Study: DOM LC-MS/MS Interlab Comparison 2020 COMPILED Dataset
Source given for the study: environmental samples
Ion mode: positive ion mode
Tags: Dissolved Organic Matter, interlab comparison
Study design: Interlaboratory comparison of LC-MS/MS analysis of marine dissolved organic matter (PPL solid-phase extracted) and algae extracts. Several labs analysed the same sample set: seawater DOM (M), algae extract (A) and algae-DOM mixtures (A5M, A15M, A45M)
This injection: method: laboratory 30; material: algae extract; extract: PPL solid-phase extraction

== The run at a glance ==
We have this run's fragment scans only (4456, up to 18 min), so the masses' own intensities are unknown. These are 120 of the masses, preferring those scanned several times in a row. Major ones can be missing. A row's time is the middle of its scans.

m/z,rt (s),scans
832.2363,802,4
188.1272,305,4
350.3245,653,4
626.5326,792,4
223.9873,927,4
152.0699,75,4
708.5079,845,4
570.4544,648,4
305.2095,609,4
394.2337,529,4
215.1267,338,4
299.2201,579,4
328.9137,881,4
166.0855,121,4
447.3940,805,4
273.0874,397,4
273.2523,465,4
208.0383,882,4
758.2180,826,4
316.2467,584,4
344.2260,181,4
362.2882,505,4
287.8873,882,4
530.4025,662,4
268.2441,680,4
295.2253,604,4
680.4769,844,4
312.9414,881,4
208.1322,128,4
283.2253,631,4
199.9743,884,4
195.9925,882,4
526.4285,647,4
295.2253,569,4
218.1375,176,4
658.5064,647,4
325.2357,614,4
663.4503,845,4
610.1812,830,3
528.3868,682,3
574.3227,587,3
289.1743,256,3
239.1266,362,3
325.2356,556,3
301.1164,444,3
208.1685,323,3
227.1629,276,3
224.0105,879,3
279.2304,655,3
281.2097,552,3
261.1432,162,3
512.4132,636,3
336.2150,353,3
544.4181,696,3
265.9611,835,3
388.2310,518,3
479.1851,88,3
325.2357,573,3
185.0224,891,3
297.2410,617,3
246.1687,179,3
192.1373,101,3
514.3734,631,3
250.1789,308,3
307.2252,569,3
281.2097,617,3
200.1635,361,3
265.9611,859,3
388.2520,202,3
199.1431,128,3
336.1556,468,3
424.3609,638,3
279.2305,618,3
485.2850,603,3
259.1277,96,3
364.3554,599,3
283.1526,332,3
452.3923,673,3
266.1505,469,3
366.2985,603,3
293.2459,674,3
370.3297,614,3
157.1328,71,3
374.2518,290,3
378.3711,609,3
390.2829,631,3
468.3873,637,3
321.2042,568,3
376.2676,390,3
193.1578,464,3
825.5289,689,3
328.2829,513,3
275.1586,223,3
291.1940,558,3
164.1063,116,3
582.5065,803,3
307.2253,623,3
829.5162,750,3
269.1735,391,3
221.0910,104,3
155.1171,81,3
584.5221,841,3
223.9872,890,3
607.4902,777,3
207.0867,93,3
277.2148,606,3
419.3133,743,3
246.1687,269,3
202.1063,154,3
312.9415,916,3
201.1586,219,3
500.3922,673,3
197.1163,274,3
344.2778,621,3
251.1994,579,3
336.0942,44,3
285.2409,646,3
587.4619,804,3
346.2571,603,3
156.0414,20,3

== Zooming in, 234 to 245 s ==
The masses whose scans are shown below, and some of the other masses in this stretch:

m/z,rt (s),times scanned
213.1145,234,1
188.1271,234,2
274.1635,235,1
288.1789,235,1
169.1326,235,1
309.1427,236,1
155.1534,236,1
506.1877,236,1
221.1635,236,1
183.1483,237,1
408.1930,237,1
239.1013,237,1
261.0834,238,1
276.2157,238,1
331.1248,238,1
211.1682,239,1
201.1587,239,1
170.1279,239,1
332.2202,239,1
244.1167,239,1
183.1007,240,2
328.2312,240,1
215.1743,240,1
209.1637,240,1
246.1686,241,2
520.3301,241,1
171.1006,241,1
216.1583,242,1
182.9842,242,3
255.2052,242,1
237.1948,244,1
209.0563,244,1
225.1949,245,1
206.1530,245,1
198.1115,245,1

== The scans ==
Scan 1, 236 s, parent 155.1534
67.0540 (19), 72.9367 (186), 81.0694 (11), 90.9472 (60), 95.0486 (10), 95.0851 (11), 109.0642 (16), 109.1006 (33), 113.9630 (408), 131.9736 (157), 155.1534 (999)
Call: Tentative composition C9H19N2+. A better scan would help confirm this.

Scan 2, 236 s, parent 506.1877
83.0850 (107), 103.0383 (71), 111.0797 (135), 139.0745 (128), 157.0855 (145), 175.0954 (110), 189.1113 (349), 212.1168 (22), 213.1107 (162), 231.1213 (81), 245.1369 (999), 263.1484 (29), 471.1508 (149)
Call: Precursor loses H2O + NH3 to 471.1508. By mass alone: 157.0855 C8H13O3+, 139.0745 C8H11O2+, 111.0797 C7H11O+, 103.0383 C4H7O3+, 83.0850 C6H11+. No formula scored well. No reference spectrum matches.

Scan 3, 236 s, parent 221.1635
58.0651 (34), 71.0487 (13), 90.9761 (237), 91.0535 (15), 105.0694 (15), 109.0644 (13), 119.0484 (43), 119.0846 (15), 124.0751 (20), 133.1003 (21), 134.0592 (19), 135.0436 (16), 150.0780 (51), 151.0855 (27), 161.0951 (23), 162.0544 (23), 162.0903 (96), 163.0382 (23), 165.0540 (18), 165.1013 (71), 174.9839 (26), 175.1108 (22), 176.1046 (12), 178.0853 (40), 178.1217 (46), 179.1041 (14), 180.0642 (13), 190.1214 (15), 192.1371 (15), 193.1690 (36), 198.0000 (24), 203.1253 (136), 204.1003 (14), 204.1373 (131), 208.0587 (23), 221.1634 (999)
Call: Tentative composition C13H21N2O+. This ion alone may not settle the call.
Peaks:
58.0651 = C3H8N+
71.0487 = C4H7O+
91.0535 = C7H7+
105.0694 = C8H9+
109.0644 = C7H9O+
119.0484 = C8H7O+
119.0846 = C9H11+
124.0751 = C7H10NO+
133.1003 = C10H13+
134.0592 = C8H8NO+
150.0780 = C8H10N2O+•
151.0855 = C8H11N2O+
161.0951 = C11H13O+
162.0903 = C10H12NO+
165.1013 = C9H13N2O+
175.1108 = C12H15O+
178.1217 = C11H16NO+
190.1214 = C12H16NO+
192.1371 = C12H18NO+
193.1690 = C12H21N2+
204.1373 = C13H18NO+
221.1634 = precursor

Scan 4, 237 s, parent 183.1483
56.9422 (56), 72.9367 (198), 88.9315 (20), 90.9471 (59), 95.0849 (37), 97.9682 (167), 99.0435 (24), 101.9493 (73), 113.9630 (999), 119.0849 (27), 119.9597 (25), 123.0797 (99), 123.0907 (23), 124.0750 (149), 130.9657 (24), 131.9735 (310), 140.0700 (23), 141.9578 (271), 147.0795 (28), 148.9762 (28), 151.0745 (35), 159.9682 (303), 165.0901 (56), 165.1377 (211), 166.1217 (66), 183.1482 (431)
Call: Reads as inorganic or metal-containing ion.

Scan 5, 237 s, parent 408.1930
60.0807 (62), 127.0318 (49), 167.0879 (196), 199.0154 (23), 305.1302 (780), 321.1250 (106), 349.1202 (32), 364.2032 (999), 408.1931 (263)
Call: Tentative composition C20H30N3O4S+.
Peaks:
60.0807 = C3H10N+
127.0318 = C5H7N2S+
167.0879 = C10H15S+
305.1302 = C16H21N2O2S+
321.1250 = C16H21N2O3S+
364.2032 = C19H30N3O2S+
408.1931 = precursor

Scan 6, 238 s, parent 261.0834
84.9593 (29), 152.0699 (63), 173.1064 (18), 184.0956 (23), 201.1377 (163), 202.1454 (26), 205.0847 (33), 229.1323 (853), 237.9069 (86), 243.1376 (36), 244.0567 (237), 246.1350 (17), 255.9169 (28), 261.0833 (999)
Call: Composition C11H14N2NaO4+; not identified further. This ion alone may not settle the call.

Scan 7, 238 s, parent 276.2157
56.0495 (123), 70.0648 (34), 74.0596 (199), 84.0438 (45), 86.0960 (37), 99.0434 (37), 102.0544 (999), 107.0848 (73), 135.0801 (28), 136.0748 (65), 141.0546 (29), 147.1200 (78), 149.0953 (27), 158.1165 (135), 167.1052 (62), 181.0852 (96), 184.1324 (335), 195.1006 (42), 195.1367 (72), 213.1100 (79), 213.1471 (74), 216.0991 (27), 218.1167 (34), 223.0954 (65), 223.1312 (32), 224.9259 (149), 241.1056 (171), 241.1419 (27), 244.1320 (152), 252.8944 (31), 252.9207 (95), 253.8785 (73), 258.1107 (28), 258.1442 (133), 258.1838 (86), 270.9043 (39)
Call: Tentative formulas, best first: C14H30NO4+ 0.73. Under C14H30NO4+: fragments: 213.1471 C12H21O3+, 195.1367 C12H19O2+, 158.1165 C8H16NO2+, 136.0748 C8H10NO+, 107.0848 C8H11+, 102.0544 C4H8NO2+, 84.0438 C4H6NO+, 74.0596 C3H8NO+, 56.0495 C3H6N+. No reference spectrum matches.

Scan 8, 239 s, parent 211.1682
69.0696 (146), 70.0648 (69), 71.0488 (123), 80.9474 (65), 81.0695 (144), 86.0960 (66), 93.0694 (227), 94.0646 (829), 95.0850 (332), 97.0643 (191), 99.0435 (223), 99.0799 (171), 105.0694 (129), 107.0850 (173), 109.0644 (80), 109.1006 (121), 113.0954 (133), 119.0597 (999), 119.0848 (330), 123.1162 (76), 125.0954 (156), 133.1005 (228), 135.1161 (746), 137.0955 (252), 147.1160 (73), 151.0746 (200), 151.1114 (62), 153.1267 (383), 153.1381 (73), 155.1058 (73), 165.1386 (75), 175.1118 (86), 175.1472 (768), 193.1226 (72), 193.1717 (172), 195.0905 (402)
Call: Ion C13H23O2+, likely [M+H]+ of C13H22O2; structure open.
Peaks:
69.0696 = C5H9+
71.0488 = C4H7O+
81.0695 = C6H9+
93.0694 = C7H9+
95.0850 = C7H11+
97.0643 = C6H9O+
99.0435 = C5H7O2+
99.0799 = C6H11O+
105.0694 = C8H9+
107.0850 = C8H11+
109.0644 = C7H9O+
109.1006 = C8H13+
113.0954 = C7H13O+
123.1162 = C9H15+
125.0954 = C8H13O+
133.1005 = C10H13+
135.1161 = C10H15+
137.0955 = C9H13O+
147.1160 = C11H15+
151.1114 = C10H15O+
153.1267 = C10H17O+
155.1058 = C9H15O2+
175.1472 = C13H19+

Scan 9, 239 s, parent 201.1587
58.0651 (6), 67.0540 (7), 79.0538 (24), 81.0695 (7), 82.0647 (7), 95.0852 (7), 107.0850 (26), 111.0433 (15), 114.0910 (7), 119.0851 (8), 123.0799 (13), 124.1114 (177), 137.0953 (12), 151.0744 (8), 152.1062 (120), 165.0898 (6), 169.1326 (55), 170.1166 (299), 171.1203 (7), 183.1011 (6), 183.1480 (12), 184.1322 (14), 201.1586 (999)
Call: Composition C10H21N2O2+; not identified further.
Peaks:
79.0538 = C6H7+
107.0850 = C8H11+
123.0799 = C8H11O+
124.1114 = C8H14N+
137.0953 = C9H13O+
152.1062 = C9H14NO+
169.1326 = C9H17N2O+
170.1166 = C9H16NO2+
183.1480 = C10H19N2O+
184.1322 = C10H18NO2+
201.1586 = precursor

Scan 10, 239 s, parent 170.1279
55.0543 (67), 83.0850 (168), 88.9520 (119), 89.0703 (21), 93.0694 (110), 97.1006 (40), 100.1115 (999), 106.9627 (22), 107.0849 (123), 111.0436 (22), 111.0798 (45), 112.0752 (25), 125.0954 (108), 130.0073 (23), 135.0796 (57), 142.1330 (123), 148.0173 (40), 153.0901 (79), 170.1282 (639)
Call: Ion C8H16N3O+, likely [M+H]+ of C8H15N3O; structure open. The call may need more than this one scan.
Structure candidates for C8H15N3O [M+H]+, most likely first:
2-amino-4-pentyl-1,4-dihydroimidazol-5-one, CCCCCC1N=C(N)NC1=O (0.35)
2-amino-4-methyl-4-(2-methylpropyl)-1H-imidazol-5-one, CC(C)CC1(C)N=C(N)NC1=O (0.03)
something else (0.62)
Peaks:
55.0543 = C4H7+
83.0850 = C6H11+
93.0694 = C7H9+
100.1115 = C6H14N+
111.0798 = C7H11O+
142.1330 = C7H16N3+
170.1282 = precursor

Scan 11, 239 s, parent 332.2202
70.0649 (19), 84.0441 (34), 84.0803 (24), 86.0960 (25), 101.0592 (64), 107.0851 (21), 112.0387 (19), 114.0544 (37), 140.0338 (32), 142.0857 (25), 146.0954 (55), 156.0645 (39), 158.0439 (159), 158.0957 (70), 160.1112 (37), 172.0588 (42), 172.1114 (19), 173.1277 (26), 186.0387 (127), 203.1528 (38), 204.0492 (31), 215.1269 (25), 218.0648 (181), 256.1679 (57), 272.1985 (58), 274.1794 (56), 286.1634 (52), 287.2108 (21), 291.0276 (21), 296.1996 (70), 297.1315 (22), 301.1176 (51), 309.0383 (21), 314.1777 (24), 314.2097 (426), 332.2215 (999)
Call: Tentative composition C20H30NO3+.
Peaks:
70.0649 = C4H8N+
84.0441 = C4H6NO+
84.0803 = C5H10N+
86.0960 = C5H12N+
101.0592 = C5H9O2+
107.0851 = C8H11+
112.0387 = C5H6NO2+
114.0544 = C5H8NO2+
140.0338 = C6H6NO3+
142.0857 = C7H12NO2+
146.0954 = C10H12N+
156.0645 = C7H10NO3+
158.0957 = C11H12N+
160.1112 = C11H14N+
172.1114 = C12H14N+
256.1679 = C17H22NO+
272.1985 = C18H26NO+
274.1794 = C17H24NO2+
296.1996 = C20H26NO+
314.2097 = C20H28NO2+
332.2215 = precursor

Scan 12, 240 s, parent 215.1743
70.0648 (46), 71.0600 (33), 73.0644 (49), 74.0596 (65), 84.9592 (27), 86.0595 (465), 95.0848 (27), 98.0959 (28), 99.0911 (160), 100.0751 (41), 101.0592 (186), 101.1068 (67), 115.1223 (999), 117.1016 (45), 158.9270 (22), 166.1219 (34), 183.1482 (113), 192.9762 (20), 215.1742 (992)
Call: Ion C11H23N2O2+, likely [M+H]+ of C11H22N2O2; structure open.
Peaks:
70.0648 = C4H8N+
73.0644 = C4H9O+
74.0596 = C3H8NO+
86.0595 = C4H8NO+
99.0911 = C5H11N2+
100.0751 = C5H10NO+
101.0592 = C5H9O2+
101.1068 = C5H13N2+
115.1223 = C6H15N2+
117.1016 = C5H13N2O+
183.1482 = C10H19N2O+
215.1742 = precursor

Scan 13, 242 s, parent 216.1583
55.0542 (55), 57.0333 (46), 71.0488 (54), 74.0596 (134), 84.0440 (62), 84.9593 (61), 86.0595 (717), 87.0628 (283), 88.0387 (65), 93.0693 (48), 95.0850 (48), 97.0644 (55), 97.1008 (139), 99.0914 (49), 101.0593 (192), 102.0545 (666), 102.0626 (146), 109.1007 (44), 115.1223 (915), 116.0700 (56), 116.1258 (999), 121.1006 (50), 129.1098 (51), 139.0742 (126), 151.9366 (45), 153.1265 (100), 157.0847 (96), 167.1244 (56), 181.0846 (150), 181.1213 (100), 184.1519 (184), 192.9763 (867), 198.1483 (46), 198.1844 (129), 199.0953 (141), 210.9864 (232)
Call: Tentative composition C11H22NO3+.

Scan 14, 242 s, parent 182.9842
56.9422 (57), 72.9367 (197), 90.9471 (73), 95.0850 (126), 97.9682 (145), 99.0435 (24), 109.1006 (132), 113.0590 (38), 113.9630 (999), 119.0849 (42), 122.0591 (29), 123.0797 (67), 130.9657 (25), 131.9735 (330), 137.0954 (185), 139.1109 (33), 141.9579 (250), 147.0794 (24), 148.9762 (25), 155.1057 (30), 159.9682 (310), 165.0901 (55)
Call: Probably not a sample metabolite as such: iron adduct ion, FeC5H7N2O2+.

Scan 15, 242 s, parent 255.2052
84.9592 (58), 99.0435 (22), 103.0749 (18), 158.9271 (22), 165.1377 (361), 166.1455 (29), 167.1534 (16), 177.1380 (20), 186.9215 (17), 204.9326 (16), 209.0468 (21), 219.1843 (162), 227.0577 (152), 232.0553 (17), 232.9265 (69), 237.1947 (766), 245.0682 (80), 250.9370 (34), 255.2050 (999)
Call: Composition C14H27N2O2+; not identified further. A better scan would help confirm this.
Peaks:
165.1377 = C10H17N2+
219.1843 = C14H23N2+
237.1947 = C14H25N2O+
255.2050 = precursor

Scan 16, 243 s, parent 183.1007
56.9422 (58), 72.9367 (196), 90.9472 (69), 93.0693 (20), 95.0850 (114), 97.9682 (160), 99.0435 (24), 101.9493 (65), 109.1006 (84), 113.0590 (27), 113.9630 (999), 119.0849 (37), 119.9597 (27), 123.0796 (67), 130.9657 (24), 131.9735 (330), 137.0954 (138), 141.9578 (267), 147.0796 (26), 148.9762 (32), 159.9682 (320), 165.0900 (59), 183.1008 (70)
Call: Reads as inorganic or metal-containing ion.

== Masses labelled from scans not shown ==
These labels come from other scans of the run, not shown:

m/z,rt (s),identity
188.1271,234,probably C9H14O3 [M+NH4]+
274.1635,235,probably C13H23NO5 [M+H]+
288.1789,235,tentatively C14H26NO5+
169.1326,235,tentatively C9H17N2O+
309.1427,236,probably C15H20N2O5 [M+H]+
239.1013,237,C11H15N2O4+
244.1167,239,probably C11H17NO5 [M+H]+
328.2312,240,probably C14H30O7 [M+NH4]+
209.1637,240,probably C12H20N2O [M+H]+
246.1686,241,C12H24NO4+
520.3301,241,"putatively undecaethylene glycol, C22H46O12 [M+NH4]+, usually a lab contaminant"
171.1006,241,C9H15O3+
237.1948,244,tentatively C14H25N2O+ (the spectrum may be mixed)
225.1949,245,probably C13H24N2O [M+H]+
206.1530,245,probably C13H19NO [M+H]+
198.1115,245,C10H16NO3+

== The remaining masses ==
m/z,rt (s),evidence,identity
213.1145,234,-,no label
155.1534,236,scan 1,tentatively C9H19N2+
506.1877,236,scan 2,no label
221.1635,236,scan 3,tentatively C13H21N2O+
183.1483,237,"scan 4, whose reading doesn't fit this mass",no label
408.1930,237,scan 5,tentatively C20H30N3O4S+
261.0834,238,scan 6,probably C11H14N2NaO4+
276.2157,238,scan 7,no label
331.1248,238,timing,probably [M+Na]+ of the molecule that gives 309.1427 (C15H20N2O5)
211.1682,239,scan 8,probably C13H22O2 [M+H]+
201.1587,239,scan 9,C10H21N2O2+
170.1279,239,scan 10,probably C8H15N3O [M+H]+
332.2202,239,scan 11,tentatively C20H30NO3+
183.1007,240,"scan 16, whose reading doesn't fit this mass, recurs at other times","no label (perhaps background, or a peak's tail)"
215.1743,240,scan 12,probably C11H22N2O2 [M+H]+
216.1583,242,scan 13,tentatively C11H22NO3+
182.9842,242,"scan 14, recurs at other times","probably an iron adduct ion (perhaps background, or a peak's tail)"
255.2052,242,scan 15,probably C14H27N2O2+
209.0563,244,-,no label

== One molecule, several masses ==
- At 236 s, 2 masses probably come from one molecule, C15H20N2O5: 309.1427 [M+H]+ and 331.1248 [M+Na]+.